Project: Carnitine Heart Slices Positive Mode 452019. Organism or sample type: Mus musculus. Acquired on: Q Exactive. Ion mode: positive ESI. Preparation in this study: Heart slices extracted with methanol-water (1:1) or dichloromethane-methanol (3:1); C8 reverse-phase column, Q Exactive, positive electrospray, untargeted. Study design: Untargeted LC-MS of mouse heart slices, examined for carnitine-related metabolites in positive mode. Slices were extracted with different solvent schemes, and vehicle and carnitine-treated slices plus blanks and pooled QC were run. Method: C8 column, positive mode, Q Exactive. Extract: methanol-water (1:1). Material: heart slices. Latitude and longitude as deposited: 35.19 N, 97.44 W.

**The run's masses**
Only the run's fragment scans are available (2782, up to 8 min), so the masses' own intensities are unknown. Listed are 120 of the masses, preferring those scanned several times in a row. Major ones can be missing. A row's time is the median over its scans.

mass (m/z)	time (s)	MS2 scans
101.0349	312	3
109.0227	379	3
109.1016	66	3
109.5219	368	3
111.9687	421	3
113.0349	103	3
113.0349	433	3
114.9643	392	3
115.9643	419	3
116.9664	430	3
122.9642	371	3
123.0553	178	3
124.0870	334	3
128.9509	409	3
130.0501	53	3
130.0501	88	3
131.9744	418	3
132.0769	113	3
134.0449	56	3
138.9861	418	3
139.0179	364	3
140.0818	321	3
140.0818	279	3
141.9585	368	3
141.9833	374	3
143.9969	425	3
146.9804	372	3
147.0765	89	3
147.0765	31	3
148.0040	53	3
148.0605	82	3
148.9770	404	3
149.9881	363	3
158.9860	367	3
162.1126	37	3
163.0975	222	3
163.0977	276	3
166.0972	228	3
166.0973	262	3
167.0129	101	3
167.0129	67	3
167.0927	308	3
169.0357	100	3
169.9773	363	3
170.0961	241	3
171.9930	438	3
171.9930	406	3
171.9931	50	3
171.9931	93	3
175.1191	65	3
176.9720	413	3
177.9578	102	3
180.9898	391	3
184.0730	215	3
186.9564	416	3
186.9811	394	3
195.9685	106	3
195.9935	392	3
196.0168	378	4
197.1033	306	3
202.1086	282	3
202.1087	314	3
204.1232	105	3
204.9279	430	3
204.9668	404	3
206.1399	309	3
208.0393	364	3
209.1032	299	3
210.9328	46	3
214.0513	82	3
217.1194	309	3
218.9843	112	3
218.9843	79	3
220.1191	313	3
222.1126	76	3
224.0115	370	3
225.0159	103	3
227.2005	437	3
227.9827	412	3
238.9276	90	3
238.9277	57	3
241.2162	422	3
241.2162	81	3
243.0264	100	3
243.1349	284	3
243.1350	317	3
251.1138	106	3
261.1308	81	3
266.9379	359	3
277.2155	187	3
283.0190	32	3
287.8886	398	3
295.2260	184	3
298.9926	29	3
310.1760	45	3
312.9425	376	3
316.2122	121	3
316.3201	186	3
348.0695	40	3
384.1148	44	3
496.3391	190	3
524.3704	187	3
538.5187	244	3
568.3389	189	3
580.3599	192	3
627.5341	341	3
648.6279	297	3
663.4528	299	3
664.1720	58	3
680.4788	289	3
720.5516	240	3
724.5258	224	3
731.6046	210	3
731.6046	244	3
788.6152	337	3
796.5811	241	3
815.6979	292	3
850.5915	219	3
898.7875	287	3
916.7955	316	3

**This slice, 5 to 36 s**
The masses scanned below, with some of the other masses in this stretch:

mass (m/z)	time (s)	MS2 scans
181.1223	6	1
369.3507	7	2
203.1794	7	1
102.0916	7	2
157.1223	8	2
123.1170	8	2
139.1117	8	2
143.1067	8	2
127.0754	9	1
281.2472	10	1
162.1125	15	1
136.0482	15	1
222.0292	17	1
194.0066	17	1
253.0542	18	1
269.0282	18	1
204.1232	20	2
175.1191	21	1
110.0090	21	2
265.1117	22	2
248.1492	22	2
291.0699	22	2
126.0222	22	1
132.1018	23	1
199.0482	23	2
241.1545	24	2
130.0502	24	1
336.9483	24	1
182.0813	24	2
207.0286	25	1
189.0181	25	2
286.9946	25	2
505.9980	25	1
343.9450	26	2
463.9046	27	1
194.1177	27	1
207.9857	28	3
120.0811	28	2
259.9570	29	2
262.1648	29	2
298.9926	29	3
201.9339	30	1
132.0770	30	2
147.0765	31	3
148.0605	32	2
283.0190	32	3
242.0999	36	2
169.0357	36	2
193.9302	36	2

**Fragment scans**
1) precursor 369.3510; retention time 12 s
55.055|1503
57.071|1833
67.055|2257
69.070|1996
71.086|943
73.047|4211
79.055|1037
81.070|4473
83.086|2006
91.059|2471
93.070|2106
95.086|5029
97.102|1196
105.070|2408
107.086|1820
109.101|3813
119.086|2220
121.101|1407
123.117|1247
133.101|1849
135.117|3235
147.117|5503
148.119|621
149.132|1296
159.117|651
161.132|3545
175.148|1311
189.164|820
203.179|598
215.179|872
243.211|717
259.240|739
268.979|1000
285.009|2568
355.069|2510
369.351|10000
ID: Composition C27H45+; not identified further. Likely class: Steroids and steroid derivatives.
Fragment ions: 55.055 C4H7+; 57.071 C4H9+; 67.055 C5H7+; 69.070 C5H9+; 71.086 C5H11+; 79.055 C6H7+; 81.070 C6H9+; 83.086 C6H11+; 93.070 C7H9+; 95.086 C7H11+; 97.102 C7H13+; 105.070 C8H9+; 107.086 C8H11+; 109.101 C8H13+; 119.086 C9H11+; 121.101 C9H13+; 123.117 C9H15+; 133.101 C10H13+; 135.117 C10H15+; 147.117 C11H15+; 149.132 C11H17+; 159.117 C12H15+; 161.132 C12H17+; 175.148 C13H19+; 189.164 C14H21+; 215.179 C16H23+; 243.211 C18H27+; 369.351 precursor
Structure candidates, most likely first: Cholestan-3-One, CC(C)CCCC(C)C1CCC2C3CCC4CC(=O)CCC4(C)C3CCC12C as [M+H-H2O]+ 18%; 5-beta-cholestan-3-beta,6-beta-diol, CC(C)CCCC(C)C1CCC2C3CC(O)C4CC(O)CCC4(C)C3CCC12C as [M+H-2H2O]+ 7%; 5beta-cholestane-3alpha,7alpha-diol, CC(C)CCCC(C)C1CCC2C3C(O)CC4CC(O)CCC4(C)C3CCC12C as [M+H-2H2O]+ 6%; 5alpha-Hydroxycholesterol, CC(C)CCCC(C)C1CCC2C3CCC4(O)CC(O)CCC4(C)C3CCC12C as [M+H-2H2O]+ 6%; CC(C)CCCC(C)C1CCC2C3CCC4CC(O)CC(O)C4(C)C3CCC12C as [M+H-2H2O]+ 5%; something else 58%

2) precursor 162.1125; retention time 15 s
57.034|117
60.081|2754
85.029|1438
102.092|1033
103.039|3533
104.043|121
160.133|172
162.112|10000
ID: Composition C7H16NO3+; not identified further.
Fragment ions: 60.081 C3H10N+; 85.029 C4H5O2+; 102.092 C5H12NO+; 103.039 C4H7O3+; 162.112 precursor

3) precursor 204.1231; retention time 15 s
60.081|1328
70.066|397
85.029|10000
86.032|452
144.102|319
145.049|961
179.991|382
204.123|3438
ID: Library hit: Acetylcarnitine; C9H18NO4; [M]+; CC(=O)OC(CC(=O)O)C[N+](C)(C)C.
Fragment ions: 60.081 C3H10N+ protonated trimethylamine; 85.029 C4H5O2+ acylcarnitine marker; 144.102 C7H14NO2+; 145.049 C6H9O4+; 204.123 precursor

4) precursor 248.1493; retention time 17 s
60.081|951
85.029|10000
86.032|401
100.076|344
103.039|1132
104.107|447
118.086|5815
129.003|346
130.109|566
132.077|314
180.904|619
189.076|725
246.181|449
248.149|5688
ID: Level 3: CAR 4:0;O | C11H21NO5 | [M+H]+.
Fragment ions: 60.081 C3H10N+; 85.029 C4H5O2+; 103.039 C4H7O3+; 104.107 C5H14NO+; 118.086 C5H12NO2+; 189.076 C8H13O5+; 248.149 precursor

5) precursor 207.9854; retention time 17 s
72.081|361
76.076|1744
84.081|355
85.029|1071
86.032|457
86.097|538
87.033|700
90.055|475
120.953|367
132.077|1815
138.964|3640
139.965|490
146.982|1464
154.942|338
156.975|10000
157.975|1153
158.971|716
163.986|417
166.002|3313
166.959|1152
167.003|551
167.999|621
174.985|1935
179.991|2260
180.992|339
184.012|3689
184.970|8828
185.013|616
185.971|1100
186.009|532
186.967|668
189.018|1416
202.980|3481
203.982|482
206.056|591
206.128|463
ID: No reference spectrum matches. Formula: undetermined. Precursor loses CO to 179.991.

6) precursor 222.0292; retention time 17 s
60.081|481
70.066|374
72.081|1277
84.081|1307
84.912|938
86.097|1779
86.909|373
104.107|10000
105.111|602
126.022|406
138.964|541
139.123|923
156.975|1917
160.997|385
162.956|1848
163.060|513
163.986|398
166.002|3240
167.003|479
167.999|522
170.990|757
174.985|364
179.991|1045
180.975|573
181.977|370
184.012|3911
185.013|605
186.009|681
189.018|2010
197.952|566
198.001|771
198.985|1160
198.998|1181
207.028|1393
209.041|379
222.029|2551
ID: Likely Phosphocholine, C[N+](C)(C)CCOP(=O)([O-])O (C5H14NO4P, [M+K]+).
Fragment ions: 60.081 C3H10N+ protonated trimethylamine; 72.081 C4H10N+; 84.081 C5H10N+; 86.097 C5H12N+; 104.107 C5H14NO+ choline; 162.956 C2H5KO4P+; 222.029 precursor
Structure candidates for C5H14NO4P [M+K]+, most likely first: Phosphocholine, C[N+](C)(C)CCOP(=O)([O-])O 71%; something else 29%

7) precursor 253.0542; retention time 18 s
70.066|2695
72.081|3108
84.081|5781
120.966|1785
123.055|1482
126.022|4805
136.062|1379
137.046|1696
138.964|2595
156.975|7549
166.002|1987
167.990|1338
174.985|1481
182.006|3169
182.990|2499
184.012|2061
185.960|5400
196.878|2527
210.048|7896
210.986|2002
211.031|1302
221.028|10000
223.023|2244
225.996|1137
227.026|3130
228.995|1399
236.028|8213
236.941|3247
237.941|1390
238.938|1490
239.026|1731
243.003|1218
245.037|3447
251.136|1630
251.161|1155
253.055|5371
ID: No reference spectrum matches. Tentative formulas, best first: C7H10N4NaO5+, score 0.09. Precursor loses NH3 to 236.028, CH4O to 221.028, HNCO to 210.048.

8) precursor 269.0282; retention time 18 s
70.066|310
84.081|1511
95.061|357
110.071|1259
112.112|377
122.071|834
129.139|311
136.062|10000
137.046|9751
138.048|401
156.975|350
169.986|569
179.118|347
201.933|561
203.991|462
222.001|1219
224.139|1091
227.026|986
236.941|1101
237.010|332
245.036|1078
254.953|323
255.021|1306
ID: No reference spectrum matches. Formula: undetermined.

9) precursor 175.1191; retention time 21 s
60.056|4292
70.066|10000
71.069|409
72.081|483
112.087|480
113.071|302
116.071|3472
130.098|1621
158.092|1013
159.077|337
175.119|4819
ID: C6H14N4O2, seen as [M+H]+. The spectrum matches Arginine, N=C(N)NCCCC(N)C(=O)O (MSI level 2). Compound class: Organic acids and derivatives / Carboxylic acids and derivatives.
Fragment ions: 70.066 C4H8N+; 72.081 C4H10N+; 112.087 C5H10N3+; 116.071 C5H10NO2+; 130.098 C5H12N3O+; 158.092 C6H12N3O2+; 175.119 precursor

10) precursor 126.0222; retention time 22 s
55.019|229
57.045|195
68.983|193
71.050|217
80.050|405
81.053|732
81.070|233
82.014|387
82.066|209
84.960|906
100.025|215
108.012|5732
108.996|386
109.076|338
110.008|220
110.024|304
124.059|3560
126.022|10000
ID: Taurine, NCCS(=O)(=O)O; C2H7NO3S, [M+H]+. No standard was run. Likely class: Organic sulfonic acids and derivatives.
Fragment ions: 108.012 C2H6NO2S+; 108.996 C2H5O3S+; 126.022 precursor
Structure candidates for C2H7NO3S [M+H]+, most likely first: Taurine, NCCS(=O)(=O)O 94%; something else 6%

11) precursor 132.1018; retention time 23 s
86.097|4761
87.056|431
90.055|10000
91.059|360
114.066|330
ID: Composition C6H14NO2+; not identified further.
Fragment ions: 86.097 C5H12N+; 90.055 C3H8NO2+

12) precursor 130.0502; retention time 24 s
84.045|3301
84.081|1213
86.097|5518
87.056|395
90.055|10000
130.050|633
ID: Composition C5H8NO3+; not identified further. Likely class: Carboxylic acids and derivatives.
Fragment ions: 84.045 C4H6NO+; 130.050 precursor

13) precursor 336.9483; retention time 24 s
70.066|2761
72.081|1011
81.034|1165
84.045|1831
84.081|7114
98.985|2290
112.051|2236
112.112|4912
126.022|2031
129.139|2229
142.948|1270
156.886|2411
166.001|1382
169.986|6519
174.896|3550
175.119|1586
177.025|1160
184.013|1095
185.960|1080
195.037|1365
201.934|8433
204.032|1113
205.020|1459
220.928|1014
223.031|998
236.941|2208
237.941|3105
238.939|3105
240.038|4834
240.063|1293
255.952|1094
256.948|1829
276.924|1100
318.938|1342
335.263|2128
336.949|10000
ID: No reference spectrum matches. Formula: undetermined. Precursor loses H2O to 318.938, C6H10O5 to 174.896, C6H12O6 to 156.886. Small ions: 129.139 C7H17N2+, 112.112 C7H14N+, 112.051 C4H6N3O+, 84.081 C5H10N+, 84.045 C4H6NO+, 81.034 C5H5O+, 72.081 C4H10N+, 70.066 C4H8N+. Often a marker: 84.081 (lysine or pipecolate immonium), 84.045 (glutamate or glutamine fragment), 70.066 (proline immonium); isomers are possible.

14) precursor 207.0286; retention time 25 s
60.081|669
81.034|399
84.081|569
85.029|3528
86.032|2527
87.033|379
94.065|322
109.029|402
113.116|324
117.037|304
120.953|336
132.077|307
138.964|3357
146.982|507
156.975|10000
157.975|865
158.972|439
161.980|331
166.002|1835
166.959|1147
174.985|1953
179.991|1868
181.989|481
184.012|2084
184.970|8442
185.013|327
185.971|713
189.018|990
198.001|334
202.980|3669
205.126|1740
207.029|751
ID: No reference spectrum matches. Formula: undetermined. Small ions: 85.029 C4H5O2+. Often a marker: 85.029 (the acylcarnitine marker); isomers are possible.

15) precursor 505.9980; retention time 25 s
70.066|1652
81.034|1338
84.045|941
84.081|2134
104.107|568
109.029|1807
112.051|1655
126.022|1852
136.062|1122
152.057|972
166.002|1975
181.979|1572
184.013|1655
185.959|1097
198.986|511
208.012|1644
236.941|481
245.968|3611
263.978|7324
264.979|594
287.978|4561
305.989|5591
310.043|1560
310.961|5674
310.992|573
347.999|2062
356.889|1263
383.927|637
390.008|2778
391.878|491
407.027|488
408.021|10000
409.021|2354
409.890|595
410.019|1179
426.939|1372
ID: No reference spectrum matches. Formula: undetermined. Small ions: 112.051 C4H6N3O+, 109.029 C6H5O2+, 104.107 C5H14NO+, 84.081 C5H10N+, 84.045 C4H6NO+, 81.034 C5H5O+, 70.066 C4H8N+. Often a marker: 84.081 (lysine or pipecolate immonium), 70.066 (proline immonium); isomers are possible.

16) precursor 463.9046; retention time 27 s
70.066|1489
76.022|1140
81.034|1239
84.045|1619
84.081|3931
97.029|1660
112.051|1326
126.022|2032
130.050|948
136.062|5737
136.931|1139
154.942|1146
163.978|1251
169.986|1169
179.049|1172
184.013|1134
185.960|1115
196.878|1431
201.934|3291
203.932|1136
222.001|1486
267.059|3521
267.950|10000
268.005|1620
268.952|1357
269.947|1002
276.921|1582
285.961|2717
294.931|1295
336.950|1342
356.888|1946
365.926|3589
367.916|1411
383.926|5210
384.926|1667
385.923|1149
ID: Reads as inorganic or metal-containing ion.

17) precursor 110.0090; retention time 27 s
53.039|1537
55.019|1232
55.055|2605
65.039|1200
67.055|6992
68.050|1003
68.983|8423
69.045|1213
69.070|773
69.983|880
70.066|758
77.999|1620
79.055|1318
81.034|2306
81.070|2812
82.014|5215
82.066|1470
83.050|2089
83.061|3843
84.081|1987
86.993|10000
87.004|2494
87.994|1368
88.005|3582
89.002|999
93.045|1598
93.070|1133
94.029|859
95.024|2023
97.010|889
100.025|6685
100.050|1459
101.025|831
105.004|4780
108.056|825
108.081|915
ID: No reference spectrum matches. Formula: undetermined. Precursor loses CO to 82.014.

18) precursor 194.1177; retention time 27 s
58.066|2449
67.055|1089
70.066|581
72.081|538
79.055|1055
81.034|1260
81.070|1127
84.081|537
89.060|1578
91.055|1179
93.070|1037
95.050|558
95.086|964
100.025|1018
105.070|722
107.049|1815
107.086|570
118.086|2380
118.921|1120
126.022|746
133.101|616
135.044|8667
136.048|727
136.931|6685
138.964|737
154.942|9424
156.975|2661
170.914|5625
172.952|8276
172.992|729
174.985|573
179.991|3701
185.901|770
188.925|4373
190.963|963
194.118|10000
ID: C11H16NO2+; most likely C11H15NO2 as [M+H]+. No structure assigned. Much of the strong signal is not assigned to this ion.

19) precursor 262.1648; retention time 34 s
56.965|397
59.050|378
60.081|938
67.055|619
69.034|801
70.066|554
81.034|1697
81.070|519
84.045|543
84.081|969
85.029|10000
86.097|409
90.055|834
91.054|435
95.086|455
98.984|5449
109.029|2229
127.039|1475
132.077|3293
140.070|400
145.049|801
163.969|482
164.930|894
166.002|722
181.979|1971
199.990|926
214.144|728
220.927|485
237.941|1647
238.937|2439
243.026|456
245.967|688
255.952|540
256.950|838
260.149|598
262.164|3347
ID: [M+H]+ of CAR 5:0;O, C12H23NO5 (rule-based lipid annotation).
Fragment ions: 60.081 C3H10N+; 67.055 C5H7+; 69.034 C4H5O+; 70.066 C4H8N+; 81.034 C5H5O+; 81.070 C6H9+; 84.045 C4H6NO+; 84.081 C5H10N+; 85.029 C4H5O2+; 86.097 C5H12N+; 90.055 C3H8NO2+; 91.054 C7H7+; 95.086 C7H11+; 109.029 C6H5O2+; 127.039 C6H7O3+; 145.049 C6H9O4+; 214.144 C11H20NO3+; 262.164 precursor

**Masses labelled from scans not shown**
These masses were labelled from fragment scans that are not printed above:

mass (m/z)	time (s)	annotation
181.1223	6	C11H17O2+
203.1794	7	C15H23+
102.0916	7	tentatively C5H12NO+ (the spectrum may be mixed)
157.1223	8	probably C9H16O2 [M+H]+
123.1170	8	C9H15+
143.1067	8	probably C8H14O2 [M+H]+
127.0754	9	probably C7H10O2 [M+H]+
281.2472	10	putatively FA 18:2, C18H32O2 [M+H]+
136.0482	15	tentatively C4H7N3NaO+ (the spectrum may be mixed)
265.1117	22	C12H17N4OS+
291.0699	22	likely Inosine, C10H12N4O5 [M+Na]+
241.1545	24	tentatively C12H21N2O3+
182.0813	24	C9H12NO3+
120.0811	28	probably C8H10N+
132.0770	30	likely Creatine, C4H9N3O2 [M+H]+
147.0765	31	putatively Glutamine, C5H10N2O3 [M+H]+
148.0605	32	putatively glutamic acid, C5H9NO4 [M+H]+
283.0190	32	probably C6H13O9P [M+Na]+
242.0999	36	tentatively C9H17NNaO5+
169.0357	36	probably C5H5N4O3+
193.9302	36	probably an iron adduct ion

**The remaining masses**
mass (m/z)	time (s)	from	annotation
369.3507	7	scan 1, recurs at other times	C27H45+ (perhaps background, or a peak's tail)
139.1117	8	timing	probably [M+H-H2O]+ of the molecule that gives 157.1223 (C9H16O2)
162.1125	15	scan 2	C7H16NO3+
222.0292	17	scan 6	likely Phosphocholine, C5H14NO4P [M+K]+
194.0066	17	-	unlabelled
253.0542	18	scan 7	unlabelled
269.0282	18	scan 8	unlabelled
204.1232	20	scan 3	putatively Acetylcarnitine, C9H18NO4 [M]+
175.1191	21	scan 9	putatively Arginine, C6H14N4O2 [M+H]+
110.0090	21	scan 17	unlabelled
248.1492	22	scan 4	CAR 4:0;O, C11H21NO5 [M+H]+
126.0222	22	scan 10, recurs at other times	Taurine, C2H7NO3S [M+H]+ (perhaps background, or a peak's tail)
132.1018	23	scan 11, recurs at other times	C6H14NO2+ (perhaps background, or a peak's tail)
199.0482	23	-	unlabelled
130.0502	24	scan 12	C5H8NO3+
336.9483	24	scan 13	unlabelled
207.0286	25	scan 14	unlabelled
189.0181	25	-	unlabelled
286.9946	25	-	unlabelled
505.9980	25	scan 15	unlabelled
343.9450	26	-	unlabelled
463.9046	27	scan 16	probably an inorganic or metal-containing ion
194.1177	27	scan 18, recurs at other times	probably C11H15NO2 [M+H]+ (the spectrum may be mixed) (perhaps background, or a peak's tail)
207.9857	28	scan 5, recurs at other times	unlabelled (perhaps background, or a peak's tail)
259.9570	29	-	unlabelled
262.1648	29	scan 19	CAR 5:0;O, C12H23NO5 [M+H]+
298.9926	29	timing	probably [M+K]+ of the molecule that gives 283.0190 (C6H13O9P)
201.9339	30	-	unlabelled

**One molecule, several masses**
- At 8 s, 2 masses probably come from one molecule, C9H16O2: 157.1223 [M+H]+ and 139.1117 [M+H-H2O]+.
- At 32 s, 2 masses probably come from one molecule, C6H13O9P: 283.0190 [M+Na]+ and 298.9926 [M+K]+.